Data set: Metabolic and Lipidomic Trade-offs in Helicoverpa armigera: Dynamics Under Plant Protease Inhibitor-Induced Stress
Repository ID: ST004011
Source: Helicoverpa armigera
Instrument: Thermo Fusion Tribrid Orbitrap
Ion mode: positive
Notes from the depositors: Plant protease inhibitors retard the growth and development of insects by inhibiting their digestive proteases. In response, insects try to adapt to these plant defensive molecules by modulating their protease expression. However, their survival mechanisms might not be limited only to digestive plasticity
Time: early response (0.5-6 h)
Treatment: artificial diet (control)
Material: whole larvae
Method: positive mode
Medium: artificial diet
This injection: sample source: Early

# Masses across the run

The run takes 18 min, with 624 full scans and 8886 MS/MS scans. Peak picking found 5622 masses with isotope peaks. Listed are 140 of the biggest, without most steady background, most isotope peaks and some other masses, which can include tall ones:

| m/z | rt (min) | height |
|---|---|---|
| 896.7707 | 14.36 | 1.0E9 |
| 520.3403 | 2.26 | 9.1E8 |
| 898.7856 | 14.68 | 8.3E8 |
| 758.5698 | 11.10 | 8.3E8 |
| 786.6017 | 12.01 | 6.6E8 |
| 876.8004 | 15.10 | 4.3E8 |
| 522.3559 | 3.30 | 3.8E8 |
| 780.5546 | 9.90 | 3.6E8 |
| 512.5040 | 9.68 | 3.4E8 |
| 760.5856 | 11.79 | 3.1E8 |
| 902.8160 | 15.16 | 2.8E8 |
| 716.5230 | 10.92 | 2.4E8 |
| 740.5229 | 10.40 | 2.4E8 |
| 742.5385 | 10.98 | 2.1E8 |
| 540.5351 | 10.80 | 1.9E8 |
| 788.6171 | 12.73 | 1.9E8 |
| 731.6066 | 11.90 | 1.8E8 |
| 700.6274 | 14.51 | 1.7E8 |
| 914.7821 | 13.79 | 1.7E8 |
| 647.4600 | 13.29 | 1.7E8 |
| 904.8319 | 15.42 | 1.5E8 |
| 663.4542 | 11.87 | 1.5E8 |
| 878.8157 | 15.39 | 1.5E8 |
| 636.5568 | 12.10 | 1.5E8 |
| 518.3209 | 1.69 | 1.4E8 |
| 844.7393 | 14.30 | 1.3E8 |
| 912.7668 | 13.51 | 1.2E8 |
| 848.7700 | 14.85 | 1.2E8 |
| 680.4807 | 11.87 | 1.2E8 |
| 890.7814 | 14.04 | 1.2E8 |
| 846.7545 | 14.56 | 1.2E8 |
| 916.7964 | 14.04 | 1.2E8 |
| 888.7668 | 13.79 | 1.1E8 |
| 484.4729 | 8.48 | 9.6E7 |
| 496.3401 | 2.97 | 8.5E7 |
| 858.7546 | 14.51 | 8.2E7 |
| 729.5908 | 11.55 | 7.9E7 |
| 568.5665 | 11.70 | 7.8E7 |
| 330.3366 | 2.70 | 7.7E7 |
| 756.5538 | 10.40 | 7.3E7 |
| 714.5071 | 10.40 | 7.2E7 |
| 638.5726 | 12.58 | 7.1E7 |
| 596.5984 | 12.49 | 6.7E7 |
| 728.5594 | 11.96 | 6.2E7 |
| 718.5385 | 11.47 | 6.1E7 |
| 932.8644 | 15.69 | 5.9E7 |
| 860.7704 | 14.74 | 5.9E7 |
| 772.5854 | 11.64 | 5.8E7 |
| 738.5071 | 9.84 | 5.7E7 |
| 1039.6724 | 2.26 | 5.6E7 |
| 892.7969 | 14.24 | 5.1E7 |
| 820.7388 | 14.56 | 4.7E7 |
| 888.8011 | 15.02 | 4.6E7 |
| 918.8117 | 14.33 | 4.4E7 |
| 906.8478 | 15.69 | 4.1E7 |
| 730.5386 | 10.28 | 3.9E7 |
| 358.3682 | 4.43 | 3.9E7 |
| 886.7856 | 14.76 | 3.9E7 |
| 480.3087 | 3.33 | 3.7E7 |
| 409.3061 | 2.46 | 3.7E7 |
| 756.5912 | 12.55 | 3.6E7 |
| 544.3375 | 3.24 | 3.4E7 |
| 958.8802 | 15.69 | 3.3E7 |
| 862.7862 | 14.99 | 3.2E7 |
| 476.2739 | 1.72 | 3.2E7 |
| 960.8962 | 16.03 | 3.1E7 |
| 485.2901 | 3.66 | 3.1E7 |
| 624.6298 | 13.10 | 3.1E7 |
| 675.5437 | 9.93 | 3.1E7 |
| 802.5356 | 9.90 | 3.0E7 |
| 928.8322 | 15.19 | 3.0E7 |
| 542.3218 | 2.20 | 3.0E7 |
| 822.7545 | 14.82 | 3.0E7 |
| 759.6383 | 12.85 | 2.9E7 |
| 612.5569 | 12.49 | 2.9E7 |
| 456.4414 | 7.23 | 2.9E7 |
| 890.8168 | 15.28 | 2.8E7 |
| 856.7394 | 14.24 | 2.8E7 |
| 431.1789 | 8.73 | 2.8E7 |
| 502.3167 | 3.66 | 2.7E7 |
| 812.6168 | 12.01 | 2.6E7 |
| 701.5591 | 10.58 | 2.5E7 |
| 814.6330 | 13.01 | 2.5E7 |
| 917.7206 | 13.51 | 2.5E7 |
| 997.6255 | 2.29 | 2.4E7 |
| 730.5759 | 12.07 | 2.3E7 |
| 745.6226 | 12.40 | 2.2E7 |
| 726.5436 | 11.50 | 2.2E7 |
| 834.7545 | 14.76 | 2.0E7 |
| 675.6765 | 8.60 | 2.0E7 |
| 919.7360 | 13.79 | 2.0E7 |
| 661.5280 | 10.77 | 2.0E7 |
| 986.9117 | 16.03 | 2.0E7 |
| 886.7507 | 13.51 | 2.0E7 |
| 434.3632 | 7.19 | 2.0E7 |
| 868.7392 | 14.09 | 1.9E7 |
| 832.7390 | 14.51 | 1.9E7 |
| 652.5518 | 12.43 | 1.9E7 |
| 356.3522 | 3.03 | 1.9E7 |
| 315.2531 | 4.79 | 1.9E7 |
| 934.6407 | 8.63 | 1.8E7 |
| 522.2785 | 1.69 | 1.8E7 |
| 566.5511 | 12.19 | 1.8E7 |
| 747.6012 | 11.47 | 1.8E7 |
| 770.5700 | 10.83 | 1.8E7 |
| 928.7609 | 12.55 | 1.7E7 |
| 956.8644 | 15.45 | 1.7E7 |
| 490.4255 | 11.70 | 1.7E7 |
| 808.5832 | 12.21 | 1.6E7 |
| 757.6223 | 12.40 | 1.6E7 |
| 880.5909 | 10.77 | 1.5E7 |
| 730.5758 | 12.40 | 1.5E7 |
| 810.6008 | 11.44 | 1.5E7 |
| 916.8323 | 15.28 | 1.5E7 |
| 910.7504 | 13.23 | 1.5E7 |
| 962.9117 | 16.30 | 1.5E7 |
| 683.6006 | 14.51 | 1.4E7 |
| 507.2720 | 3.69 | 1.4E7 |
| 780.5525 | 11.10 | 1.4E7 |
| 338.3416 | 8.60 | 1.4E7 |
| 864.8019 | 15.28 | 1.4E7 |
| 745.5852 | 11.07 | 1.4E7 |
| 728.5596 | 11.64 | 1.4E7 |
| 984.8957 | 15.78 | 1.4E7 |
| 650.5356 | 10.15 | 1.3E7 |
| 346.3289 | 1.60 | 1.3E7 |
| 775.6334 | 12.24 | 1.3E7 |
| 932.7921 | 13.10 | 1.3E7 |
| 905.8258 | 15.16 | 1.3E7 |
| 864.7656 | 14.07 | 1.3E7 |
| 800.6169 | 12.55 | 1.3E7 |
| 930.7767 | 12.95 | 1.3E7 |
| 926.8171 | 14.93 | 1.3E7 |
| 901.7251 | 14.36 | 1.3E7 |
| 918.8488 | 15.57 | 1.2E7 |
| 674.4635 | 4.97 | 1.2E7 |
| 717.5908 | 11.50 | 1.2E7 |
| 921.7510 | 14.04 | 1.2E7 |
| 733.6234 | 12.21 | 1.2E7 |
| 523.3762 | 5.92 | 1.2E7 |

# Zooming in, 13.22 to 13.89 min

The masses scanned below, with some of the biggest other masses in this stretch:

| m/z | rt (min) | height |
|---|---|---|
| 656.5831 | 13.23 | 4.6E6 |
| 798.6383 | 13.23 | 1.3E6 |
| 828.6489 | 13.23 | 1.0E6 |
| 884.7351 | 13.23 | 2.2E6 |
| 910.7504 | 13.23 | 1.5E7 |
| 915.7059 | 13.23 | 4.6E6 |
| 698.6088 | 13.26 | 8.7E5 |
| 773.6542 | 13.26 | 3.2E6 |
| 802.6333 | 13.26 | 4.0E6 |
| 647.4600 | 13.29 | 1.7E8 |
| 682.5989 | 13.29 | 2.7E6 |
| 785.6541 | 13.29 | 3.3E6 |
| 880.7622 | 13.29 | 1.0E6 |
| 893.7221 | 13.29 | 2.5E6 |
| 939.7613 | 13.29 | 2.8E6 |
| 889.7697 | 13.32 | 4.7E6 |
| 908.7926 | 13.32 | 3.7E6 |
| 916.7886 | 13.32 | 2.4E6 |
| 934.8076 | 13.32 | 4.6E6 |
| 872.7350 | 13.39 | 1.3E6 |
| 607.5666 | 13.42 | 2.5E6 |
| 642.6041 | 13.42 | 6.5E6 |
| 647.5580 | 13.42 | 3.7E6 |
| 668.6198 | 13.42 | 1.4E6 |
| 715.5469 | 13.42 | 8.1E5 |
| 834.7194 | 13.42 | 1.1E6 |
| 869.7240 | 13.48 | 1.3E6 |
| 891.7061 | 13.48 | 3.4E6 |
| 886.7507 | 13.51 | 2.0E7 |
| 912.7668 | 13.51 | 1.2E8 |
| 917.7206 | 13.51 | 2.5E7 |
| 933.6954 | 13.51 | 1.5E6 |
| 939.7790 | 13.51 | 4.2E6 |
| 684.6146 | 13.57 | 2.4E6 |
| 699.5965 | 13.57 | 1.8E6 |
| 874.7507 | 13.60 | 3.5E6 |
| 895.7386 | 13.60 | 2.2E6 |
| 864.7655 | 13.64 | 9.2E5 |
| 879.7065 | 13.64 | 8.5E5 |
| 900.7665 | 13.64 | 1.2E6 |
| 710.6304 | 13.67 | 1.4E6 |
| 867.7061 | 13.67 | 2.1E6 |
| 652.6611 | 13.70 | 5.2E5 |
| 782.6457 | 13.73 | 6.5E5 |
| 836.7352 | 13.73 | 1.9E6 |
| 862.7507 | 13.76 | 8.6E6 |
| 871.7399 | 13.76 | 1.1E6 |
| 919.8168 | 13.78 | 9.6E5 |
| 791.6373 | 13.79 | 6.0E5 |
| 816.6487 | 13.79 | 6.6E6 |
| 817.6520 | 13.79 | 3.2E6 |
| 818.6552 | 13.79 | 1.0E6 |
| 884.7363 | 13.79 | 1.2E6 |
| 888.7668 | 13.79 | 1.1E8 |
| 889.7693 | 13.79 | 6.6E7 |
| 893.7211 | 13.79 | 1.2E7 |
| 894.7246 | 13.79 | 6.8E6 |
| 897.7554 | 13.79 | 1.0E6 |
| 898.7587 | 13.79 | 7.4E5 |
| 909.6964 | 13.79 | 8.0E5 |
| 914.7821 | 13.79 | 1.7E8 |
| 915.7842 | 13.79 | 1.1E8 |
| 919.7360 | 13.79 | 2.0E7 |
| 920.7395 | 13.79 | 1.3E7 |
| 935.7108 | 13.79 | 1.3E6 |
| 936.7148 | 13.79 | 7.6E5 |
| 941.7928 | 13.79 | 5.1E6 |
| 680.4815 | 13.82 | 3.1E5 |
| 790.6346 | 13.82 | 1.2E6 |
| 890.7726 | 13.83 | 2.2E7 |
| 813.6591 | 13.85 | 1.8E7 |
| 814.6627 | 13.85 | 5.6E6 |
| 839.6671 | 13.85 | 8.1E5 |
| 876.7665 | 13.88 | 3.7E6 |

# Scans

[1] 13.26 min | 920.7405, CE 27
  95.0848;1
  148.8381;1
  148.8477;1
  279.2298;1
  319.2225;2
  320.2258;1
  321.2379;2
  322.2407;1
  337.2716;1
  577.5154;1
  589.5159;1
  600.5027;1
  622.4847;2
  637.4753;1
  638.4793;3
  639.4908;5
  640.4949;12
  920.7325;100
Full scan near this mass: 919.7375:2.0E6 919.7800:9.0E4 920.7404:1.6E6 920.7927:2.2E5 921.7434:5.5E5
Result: Ion formula probably C57H100NaO7+. What was isolated is the M+1 isotope of that ion.

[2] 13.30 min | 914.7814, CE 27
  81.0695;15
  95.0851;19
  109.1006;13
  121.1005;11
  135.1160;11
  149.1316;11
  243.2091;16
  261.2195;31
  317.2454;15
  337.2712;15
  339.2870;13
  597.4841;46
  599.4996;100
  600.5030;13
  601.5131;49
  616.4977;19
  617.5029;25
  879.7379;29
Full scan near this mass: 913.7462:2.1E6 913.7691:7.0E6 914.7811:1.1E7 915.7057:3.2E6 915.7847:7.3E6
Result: C57H104NO7+; most likely C57H100O7 as [M+NH4]+. No structure assigned. (p = 0.91).
Peak formulas, by exact mass: 81.0695 = C6H9+ | 95.0851 = C7H11+ | 109.1006 = C8H13+ | 121.1005 = C9H13+ | 135.1160 = C10H15+ | 149.1316 = C11H17+ | 243.2091 = C18H27+ | 261.2195 = C18H29O+ | 317.2454 = C21H33O2+ | 337.2712 = C21H37O3+ | 339.2870 = C21H39O3+ | 597.4841 = C39H65O4+ | 599.4996 = C39H67O4+ | 601.5131 = C39H69O4+ | 879.7379 = C57H99O6+ (H2O + NH3 lost)

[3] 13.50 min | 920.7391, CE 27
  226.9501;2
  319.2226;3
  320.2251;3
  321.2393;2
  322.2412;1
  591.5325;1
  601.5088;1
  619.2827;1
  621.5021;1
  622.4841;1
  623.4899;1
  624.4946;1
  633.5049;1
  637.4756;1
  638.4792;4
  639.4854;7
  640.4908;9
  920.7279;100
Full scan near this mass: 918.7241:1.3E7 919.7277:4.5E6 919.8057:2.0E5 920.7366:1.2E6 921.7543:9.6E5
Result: Ion formula probably C57H100NaO7+. What was isolated is the M+1 isotope of that ion.

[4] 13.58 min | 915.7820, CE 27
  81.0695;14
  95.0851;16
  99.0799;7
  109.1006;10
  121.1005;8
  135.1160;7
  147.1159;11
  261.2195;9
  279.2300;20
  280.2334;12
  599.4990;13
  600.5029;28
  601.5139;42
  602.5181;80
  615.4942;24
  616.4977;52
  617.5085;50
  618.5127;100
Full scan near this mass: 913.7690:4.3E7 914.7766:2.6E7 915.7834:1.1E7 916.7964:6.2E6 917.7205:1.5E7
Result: Composition C57H104NO7+; not identified further. What was isolated is the M+1 isotope of that ion.

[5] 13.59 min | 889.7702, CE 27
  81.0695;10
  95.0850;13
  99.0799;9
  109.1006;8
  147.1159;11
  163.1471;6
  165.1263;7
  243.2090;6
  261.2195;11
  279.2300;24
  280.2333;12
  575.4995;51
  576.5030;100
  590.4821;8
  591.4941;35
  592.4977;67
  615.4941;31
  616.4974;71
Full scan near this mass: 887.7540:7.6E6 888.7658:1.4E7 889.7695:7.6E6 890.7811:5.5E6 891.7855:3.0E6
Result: Composition C55H102NO7+; not identified further. What was isolated is the M+1 isotope of that ion.

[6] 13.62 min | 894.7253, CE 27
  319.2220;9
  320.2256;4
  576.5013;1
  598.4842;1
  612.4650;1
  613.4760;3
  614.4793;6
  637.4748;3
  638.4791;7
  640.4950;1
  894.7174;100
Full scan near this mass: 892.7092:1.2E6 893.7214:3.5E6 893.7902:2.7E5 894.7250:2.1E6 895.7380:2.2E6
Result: Ion formula probably C55H98NaO7+. What was isolated is the M+1 isotope of that ion.

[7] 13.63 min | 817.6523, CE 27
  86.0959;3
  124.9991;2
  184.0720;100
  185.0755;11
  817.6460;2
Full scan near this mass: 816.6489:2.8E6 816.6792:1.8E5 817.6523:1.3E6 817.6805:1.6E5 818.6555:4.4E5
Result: Lipid PC 38:1 (C46H90NO8P, [M+H]+); chains and positions are not fixed. What was isolated is the M+1 isotope of that ion. (p = 0.92)

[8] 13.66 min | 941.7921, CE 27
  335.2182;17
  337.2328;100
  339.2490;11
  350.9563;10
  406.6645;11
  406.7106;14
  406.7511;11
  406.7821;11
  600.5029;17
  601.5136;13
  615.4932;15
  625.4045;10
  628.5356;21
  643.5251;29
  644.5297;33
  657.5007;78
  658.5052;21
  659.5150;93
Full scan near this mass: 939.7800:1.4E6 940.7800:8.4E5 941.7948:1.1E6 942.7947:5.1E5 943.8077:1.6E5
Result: Ion formula probably C58H105N2O7+. Another ion of the same compound would help confirm this.

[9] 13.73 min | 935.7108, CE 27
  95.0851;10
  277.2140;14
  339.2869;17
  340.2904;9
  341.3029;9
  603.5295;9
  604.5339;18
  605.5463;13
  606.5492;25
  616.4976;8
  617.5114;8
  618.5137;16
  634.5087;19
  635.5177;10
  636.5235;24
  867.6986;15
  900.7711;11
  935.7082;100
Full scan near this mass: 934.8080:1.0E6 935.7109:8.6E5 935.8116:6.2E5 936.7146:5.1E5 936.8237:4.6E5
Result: This mass peaks at the same time as that of scan 2, and the two masses fit one molecule, C57H100O7, as [M+NH4]+ there and [M+K]+ here. The ion is then C57H100KO7+.

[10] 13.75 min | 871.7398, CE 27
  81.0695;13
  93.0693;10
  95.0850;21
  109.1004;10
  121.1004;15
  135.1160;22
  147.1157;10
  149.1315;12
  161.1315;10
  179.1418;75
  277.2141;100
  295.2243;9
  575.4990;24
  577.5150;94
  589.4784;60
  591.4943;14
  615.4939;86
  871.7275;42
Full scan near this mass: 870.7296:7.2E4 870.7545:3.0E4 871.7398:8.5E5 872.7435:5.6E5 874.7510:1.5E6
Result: Ion formula probably C55H99O7+.
Peak formulas, by exact mass: 81.0695 = C6H9+ | 93.0693 = C7H9+ | 95.0850 = C7H11+ | 109.1004 = C8H13+ | 121.1004 = C9H13+ | 135.1160 = C10H15+ | 147.1157 = C11H15+ | 149.1315 = C11H17+ | 161.1315 = C12H17+ | 179.1418 = C12H19O+ | 277.2141 = C18H29O2+ | 295.2243 = C18H31O3+ | 575.4990 = C37H67O4+ | 577.5150 = C37H69O4+ | 589.4784 = C37H65O5+ | 591.4943 = C37H67O5+ | 615.4939 = C39H67O5+ | 871.7275 = C55H99O7+ (precursor)

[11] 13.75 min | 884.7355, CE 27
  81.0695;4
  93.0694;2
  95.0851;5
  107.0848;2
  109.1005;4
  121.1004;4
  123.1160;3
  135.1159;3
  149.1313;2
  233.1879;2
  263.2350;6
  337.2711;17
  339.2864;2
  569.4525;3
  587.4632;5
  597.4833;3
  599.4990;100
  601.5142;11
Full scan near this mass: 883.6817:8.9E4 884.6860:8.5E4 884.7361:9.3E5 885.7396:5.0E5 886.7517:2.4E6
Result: Ion formula probably C53H99NNaO7+. Another ion of the same compound would help confirm this. (p = 0.84).
Peak formulas, by exact mass: 81.0695 = C6H9+ | 95.0851 = C7H11+ | 263.2350 = C18H31O+ | 337.2711 = C21H37O3+

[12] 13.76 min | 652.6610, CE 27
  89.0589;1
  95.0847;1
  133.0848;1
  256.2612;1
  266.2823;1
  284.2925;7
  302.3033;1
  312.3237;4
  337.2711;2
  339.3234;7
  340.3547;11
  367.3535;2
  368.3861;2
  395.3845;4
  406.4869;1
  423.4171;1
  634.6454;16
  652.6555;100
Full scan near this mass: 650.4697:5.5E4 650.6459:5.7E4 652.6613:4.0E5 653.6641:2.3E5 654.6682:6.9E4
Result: C42H86NO3+; most likely C42H85NO3 as [M+H]+. No structure assigned. (p = 0.98).
Peak formulas, by exact mass: 95.0847 = C7H11+ | 256.2612 = C16H34NO+ | 266.2823 = C18H36N+ | 284.2925 = C18H38NO+ | 302.3033 = C18H40NO2+ | 312.3237 = C20H42NO+ | 339.3234 = C22H43O2+ | 340.3547 = C22H46NO+ | 367.3535 = C24H47O2+ | 368.3861 = C24H50NO+ | 395.3845 = C26H51O2+ | 423.4171 = C28H55O2+ | 634.6454 = C42H84NO2+ (H2O lost) | 652.6555 = C42H86NO3+ (precursor)

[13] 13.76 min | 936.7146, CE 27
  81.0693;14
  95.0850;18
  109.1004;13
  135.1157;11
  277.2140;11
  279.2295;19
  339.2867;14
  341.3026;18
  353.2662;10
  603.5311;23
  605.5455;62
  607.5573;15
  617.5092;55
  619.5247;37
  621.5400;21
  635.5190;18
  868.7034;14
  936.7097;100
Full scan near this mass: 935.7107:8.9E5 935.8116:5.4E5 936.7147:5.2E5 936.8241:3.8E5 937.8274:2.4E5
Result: Fragments with one fitting formula: 135.1157 C10H15+, 109.1004 C8H13+, 95.0850 C7H11+, 81.0693 C6H9+.

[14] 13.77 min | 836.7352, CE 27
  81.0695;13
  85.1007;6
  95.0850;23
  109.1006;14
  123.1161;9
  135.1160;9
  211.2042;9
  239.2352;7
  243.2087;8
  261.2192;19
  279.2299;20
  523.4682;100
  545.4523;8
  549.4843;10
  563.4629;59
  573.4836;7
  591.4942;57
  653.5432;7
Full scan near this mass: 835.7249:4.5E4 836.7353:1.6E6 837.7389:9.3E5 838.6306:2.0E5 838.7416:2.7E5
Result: Ion formula probably C51H98NO7+.
Peak formulas, by exact mass: 81.0695 = C6H9+ | 85.1007 = C6H13+ | 95.0850 = C7H11+ | 109.1006 = C8H13+ | 123.1161 = C9H15+ | 135.1160 = C10H15+ | 211.2042 = C14H27O+ | 239.2352 = C16H31O+ | 243.2087 = C18H27+ | 261.2192 = C18H29O+ | 279.2299 = C18H31O2+ | 523.4682 = C33H63O4+ | 549.4843 = C35H65O4+ | 563.4629 = C35H63O5+ | 591.4942 = C37H67O5+

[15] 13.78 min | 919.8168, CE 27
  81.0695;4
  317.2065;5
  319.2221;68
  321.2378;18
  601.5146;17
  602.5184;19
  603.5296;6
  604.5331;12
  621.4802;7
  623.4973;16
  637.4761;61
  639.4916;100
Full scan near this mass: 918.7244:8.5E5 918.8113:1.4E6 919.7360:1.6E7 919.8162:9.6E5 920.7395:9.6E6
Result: Ion formula probably C57H108NO7+. What was isolated is the M+1 isotope of that ion. The spectrum may be mixed.

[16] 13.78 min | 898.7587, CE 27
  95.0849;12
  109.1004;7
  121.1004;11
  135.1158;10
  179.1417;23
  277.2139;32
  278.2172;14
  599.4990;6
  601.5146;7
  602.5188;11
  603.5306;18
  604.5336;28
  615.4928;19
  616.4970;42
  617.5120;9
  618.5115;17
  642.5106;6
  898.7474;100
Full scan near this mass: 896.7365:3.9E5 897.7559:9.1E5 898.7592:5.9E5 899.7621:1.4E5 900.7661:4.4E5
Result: Ion formula probably C55H102NaO7+. What was isolated is the M+1 isotope of that ion. (p = 0.88)

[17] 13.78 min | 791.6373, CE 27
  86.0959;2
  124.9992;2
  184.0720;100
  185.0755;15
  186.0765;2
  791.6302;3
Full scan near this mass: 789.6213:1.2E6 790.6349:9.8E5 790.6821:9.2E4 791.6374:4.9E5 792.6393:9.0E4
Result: Composition C44H89NO8P+; not identified further. (p = 0.97) Likely class: Glycerophospholipids. What was isolated is the M+1 isotope of that ion.

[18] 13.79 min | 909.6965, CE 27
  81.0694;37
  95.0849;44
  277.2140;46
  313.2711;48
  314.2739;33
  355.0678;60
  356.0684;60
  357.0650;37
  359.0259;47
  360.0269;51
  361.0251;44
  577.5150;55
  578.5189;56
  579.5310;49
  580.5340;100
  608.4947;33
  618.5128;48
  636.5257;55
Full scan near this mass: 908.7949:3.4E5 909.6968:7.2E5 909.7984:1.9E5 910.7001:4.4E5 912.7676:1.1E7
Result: Elutes with scan 10, and together they fit one molecule, C55H98O7, as [M+H]+ there and [M+K]+ here. That would make the ion C55H98KO7+.

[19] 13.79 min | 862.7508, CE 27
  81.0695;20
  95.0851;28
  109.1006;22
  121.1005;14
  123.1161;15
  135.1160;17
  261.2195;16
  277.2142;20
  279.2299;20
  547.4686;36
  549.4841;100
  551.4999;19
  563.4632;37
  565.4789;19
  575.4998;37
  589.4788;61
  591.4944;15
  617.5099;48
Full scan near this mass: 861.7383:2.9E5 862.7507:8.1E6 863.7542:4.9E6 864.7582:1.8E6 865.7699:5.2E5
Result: Ion formula probably C53H100NO7+.
Peak formulas, by exact mass: 81.0695 = C6H9+ | 95.0851 = C7H11+ | 109.1006 = C8H13+ | 121.1005 = C9H13+ | 123.1161 = C9H15+ | 135.1160 = C10H15+ | 261.2195 = C18H29O+ | 277.2142 = C18H29O2+ | 279.2299 = C18H31O2+ | 547.4686 = C35H63O4+ | 549.4841 = C35H65O4+ | 551.4999 = C35H67O4+ | 563.4632 = C35H63O5+ | 565.4789 = C35H65O5+ | 575.4998 = C37H67O4+ | 589.4788 = C37H65O5+ | 591.4944 = C37H67O5+ | 617.5099 = C39H69O5+

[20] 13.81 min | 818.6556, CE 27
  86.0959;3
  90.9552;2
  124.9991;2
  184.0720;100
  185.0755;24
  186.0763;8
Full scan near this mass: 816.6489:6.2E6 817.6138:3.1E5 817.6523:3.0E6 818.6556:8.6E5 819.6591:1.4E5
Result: Lipid PC 38:1 (C46H90NO8P, [M+H]+); chains and positions are not fixed. What was isolated is the M+2 isotope of that ion. (p = 0.92)

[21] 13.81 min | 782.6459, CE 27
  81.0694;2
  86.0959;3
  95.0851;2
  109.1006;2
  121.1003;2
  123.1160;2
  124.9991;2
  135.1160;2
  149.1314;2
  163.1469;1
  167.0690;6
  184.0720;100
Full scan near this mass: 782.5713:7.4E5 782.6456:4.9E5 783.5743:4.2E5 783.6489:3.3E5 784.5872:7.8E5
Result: Ion formula probably C46H89NO6P+. Another ion of the same compound would help confirm this. (p = 0.72) The spectrum may be mixed.
Peak formulas, by exact mass: 167.0690 = C9H11O3+ | 184.0720 = C5H15NO4P+

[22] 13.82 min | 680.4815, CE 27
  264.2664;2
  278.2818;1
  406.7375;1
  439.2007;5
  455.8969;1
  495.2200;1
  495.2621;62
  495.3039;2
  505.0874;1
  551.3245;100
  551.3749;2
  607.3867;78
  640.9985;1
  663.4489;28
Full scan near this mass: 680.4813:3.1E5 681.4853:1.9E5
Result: [M+NH4]+ of C42H63O4P; probably Tris(2,4-di-tert-butylphenyl)phosphate, CC(C)(C)c1ccc(OP(=O)(Oc2ccc(C(C)(C)C)cc2C(C)(C)C)Oc2ccc(C(C)(C)C)cc2C(C)(C)C)c(C(C)(C)C)c1 or a near isomer. (p = 0.75).
Peak formulas, by exact mass: 439.2007 = C26H32O4P+ | 495.2621 = C30H40O4P+ (C12H27N lost) | 551.3245 = C34H48O4P+ (C8H19N lost) | 607.3867 = C38H56O4P+ (C4H11N lost) | 663.4489 = C42H64O4P+ (NH3 lost)
Ranked candidates for C42H63O4P [M+NH4]+: Tris(2,4-di-tert-butylphenyl)phosphate, CC(C)(C)c1ccc(OP(=O)(Oc2ccc(C(C)(C)C)cc2C(C)(C)C)Oc2ccc(C(C)(C)C)cc2C(C)(C)C)c(C(C)(C)C)c1, p=0.35 | tris(3,5-ditert-butylphenyl) phosphate, CC(C)(C)c1cc(OP(=O)(Oc2cc(C(C)(C)C)cc(C(C)(C)C)c2)Oc2cc(C(C)(C)C)cc(C(C)(C)C)c2)cc(C(C)(C)C)c1, p=0.04 | not listed, p=0.61

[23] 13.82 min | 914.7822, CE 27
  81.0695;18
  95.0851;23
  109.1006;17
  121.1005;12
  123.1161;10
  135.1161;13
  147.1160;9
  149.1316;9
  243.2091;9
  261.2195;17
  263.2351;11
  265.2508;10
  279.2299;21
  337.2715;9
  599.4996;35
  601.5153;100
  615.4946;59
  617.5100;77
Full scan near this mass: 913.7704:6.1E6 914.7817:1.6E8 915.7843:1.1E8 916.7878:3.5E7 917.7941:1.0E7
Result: Ion formula probably C57H104NO7+.
Peak formulas, by exact mass: 81.0695 = C6H9+ | 95.0851 = C7H11+ | 109.1006 = C8H13+ | 121.1005 = C9H13+ | 123.1161 = C9H15+ | 135.1161 = C10H15+ | 147.1160 = C11H15+ | 149.1316 = C11H17+ | 243.2091 = C18H27+ | 261.2195 = C18H29O+ | 263.2351 = C18H31O+ | 265.2508 = C18H33O+ | 279.2299 = C18H31O2+ | 337.2715 = C21H37O3+ | 599.4996 = C39H67O4+ | 601.5153 = C39H69O4+ | 615.4946 = C39H67O5+ | 617.5100 = C39H69O5+

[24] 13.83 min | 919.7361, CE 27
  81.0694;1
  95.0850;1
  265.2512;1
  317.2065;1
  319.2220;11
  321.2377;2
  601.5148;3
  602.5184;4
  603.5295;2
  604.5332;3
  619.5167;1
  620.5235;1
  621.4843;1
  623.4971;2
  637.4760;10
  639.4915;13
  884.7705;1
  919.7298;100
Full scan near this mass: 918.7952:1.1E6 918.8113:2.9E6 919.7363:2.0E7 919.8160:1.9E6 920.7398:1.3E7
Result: This mass peaks at the same time as that of scan 2, and together they fit one molecule, C57H100O7, as [M+NH4]+ there and [M+Na]+ here. That would make the ion C57H100NaO7+.
Peak formulas, by exact mass: 81.0694 = C6H9+ | 95.0850 = C7H11+ | 265.2512 = C18H33O+ | 317.2065 = C18H30NaO3+ | 319.2220 = C18H32NaO3+ | 321.2377 = C18H34NaO3+ | 621.4843 = C41H65O4+ | 623.4971 = C39H68NaO4+ | 637.4760 = C39H66NaO5+ | 639.4915 = C39H68NaO5+ | 919.7298 = C57H100NaO7+ (precursor)

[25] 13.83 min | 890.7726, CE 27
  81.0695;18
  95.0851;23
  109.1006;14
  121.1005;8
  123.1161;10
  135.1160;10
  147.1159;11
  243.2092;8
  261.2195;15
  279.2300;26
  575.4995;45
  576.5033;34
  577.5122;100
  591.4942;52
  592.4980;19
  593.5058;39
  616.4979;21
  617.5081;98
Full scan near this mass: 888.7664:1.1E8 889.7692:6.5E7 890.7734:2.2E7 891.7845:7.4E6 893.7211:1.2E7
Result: Composition C55H102NO7+; not identified further. (p = 0.93) Likely class: Glycerolipids. What was isolated is the M+2 isotope of that ion.

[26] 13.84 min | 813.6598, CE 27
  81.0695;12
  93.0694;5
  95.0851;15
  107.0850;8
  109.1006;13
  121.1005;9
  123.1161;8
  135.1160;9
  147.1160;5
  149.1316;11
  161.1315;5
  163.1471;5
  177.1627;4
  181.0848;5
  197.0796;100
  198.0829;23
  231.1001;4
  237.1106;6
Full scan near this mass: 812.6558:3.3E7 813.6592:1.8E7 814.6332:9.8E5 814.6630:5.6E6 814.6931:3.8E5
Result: Fragments with one fitting formula: 163.1471 C12H19+, 149.1316 C11H17+, 147.1160 C11H15+, 135.1160 C10H15+, 123.1161 C9H15+, 121.1005 C9H13+, 109.1006 C8H13+, 107.0850 C8H11+, 95.0851 C7H11+, 81.0695 C6H9+.

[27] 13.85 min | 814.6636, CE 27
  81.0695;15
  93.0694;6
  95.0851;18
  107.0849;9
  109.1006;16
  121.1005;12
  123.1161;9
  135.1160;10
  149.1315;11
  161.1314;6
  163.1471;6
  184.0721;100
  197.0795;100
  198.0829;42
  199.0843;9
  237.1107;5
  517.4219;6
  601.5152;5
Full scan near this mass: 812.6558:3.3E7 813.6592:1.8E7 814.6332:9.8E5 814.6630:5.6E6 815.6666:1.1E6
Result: Fragments with one fitting formula: 163.1471 C12H19+, 161.1314 C12H17+, 149.1315 C11H17+, 135.1160 C10H15+, 123.1161 C9H15+, 121.1005 C9H13+, 109.1006 C8H13+, 107.0849 C8H11+, 95.0851 C7H11+, 93.0694 C7H9+, 81.0695 C6H9+.

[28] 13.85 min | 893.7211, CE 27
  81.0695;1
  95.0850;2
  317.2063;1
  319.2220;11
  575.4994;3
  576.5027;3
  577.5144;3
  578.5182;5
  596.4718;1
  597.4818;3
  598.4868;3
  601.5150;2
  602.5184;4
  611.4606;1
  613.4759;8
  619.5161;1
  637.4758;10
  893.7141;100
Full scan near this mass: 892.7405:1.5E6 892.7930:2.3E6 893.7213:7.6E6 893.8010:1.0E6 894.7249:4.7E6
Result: Appears at about the same time as scan 10, and together they fit one molecule, C55H98O7, as [M+H]+ there and [M+Na]+ here. That would make the ion C55H98NaO7+.
Peak formulas, by exact mass: 81.0695 = C6H9+ | 95.0850 = C7H11+ | 317.2063 = C18H30NaO3+ | 319.2220 = C18H32NaO3+ | 596.4718 = C37H65NaO4+• | 611.4606 = C37H64NaO5+ | 613.4759 = C37H66NaO5+ | 637.4758 = C39H66NaO5+ | 893.7141 = C55H98NaO7+ (precursor)

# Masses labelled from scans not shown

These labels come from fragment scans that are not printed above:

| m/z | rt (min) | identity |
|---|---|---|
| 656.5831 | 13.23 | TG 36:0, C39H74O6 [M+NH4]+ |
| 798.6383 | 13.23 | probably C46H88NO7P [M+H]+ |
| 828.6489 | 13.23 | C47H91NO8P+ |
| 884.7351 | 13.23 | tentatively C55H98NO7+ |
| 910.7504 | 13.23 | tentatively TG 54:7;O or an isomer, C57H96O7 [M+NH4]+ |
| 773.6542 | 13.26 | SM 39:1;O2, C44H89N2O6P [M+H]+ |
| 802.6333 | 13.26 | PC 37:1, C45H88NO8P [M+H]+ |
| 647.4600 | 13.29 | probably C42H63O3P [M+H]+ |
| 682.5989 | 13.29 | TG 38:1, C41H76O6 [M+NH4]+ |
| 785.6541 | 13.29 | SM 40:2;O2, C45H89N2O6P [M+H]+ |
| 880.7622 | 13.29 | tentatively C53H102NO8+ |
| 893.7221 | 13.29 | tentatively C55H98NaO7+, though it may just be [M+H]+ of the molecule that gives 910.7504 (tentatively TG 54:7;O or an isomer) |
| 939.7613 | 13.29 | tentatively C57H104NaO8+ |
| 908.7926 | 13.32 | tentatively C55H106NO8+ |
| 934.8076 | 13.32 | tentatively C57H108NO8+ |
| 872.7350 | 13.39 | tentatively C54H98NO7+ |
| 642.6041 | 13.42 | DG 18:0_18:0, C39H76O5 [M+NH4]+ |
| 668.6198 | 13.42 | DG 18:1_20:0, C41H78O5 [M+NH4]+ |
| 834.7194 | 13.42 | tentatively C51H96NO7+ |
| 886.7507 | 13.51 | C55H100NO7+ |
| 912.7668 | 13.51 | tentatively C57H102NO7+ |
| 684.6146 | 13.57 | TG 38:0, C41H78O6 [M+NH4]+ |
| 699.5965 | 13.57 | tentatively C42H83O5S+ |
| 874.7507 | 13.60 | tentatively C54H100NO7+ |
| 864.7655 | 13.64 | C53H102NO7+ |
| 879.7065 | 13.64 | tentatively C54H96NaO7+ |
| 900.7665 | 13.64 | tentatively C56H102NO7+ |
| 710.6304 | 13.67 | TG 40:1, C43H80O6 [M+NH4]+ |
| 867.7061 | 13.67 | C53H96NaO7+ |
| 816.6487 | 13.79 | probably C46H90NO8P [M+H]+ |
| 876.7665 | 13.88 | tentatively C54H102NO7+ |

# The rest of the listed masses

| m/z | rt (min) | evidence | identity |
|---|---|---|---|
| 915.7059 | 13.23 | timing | probably [M+Na]+ of the molecule that gives 910.7504 (tentatively TG 54:7;O or an isomer) |
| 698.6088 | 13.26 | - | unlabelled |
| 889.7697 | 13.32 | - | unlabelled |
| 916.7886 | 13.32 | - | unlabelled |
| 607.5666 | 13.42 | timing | probably [M+H-H2O]+ of the molecule that gives 642.6041 (DG 18:0_18:0) |
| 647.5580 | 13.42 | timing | probably [M+Na]+ of the molecule that gives 642.6041 (DG 18:0_18:0) |
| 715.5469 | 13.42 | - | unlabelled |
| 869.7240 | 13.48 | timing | probably [M+H]+ of the molecule that gives 886.7507 (C55H96O7) |
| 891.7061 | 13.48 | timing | probably [M+Na]+ of the molecule that gives 886.7507 (C55H96O7) |
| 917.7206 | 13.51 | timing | probably [M+Na]+ of the molecule that gives 912.7668 (tentatively C57H98O7) |
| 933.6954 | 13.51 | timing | probably [M+K]+ of the molecule that gives 912.7668 (tentatively C57H98O7) |
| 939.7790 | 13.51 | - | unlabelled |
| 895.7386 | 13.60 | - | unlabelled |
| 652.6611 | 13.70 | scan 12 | probably C42H85NO3 [M+H]+ |
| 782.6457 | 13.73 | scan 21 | tentatively C46H89NO6P+ (the spectrum may be mixed) |
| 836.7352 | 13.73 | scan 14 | tentatively C51H98NO7+ |
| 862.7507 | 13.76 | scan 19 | tentatively C53H100NO7+ |
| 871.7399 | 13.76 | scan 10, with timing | probably [M+H]+ of the molecule that gives 893.7211 (tentatively C55H98O7) |
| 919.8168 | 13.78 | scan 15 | perhaps an isotope peak of C57H108NO7+ |
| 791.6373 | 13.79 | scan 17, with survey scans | probably an isotope peak of 790.6346 |
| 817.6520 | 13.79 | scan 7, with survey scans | probably an isotope peak of 816.6487 |
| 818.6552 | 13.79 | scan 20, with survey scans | probably an isotope peak of 816.6487 |
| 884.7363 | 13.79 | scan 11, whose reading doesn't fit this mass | unlabelled |
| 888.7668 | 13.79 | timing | probably [M+NH4]+ of the molecule that gives 893.7211 (tentatively C55H98O7) |
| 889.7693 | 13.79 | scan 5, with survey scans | probably an isotope peak of 888.7668 |
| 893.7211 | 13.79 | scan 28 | tentatively C55H98NaO7+, which with 871.7399, 888.7668 and 909.6964 fits [M+Na]+ of C55H98O7 |
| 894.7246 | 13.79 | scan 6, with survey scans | probably an isotope peak of 893.7211 |
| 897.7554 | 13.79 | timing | probably [M+H]+ of the molecule that gives 914.7821 (C57H100O7) |
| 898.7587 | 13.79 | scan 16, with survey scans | probably an isotope peak of 897.7554 |
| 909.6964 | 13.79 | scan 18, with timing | probably [M+K]+ of the molecule that gives 893.7211 (tentatively C55H98O7) |
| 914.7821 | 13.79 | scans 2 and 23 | probably C57H100O7 [M+NH4]+ |
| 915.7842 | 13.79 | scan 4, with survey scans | probably an isotope peak of 914.7821 |
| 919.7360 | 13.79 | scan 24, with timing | probably [M+Na]+ of the molecule that gives 914.7821 (C57H100O7) |
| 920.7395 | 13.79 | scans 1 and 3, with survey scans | probably an isotope peak of 919.7360 |
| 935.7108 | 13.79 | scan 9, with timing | probably [M+K]+ of the molecule that gives 914.7821 (C57H100O7) |
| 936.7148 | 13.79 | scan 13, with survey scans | probably an isotope peak of 935.7108 |
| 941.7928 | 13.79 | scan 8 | tentatively C58H105N2O7+ |
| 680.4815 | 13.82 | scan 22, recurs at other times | likely Tris(2,4-di-tert-butylphenyl)phosphate or an isomer, C42H63O4P [M+NH4]+, usually a lab contaminant (perhaps background, or a peak's tail) |
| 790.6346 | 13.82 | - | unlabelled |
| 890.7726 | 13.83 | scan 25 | perhaps an isotope peak of C55H102NO7+ |
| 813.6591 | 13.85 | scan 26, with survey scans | probably an isotope peak of 812.6559 |
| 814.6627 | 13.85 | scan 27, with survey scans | probably an isotope peak of 812.6559 |
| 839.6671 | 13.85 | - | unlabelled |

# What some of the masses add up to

- At 13.23 min, 2 masses probably come from one molecule, tentatively TG 54:7;O or an isomer (C57H96O7): 910.7504 [M+NH4]+ and 915.7059 [M+Na]+.
- At 13.42 min, 3 masses probably come from one molecule, DG 18:0_18:0 (C39H76O5): 642.6041 [M+NH4]+, 647.5580 [M+Na]+ and 607.5666 [M+H-H2O]+.
- At 13.51 min, 3 masses probably come from one molecule, C57H98O7: 912.7668 [M+NH4]+, 917.7206 [M+Na]+ and 933.6954 [M+K]+.
- At 13.51 min, 3 masses probably come from one molecule, C55H96O7: 886.7507 [M+NH4]+, 869.7240 [M+H]+ and 891.7061 [M+Na]+.
- At 13.79 min, 4 masses probably come from one molecule, C57H100O7: 914.7821 [M+NH4]+, 897.7554 [M+H]+, 919.7360 [M+Na]+ and 935.7108 [M+K]+.
- At 13.79 min, 4 masses probably come from one molecule, C55H98O7: 893.7211 [M+Na]+, 871.7399 [M+H]+, 888.7668 [M+NH4]+ and 909.6964 [M+K]+.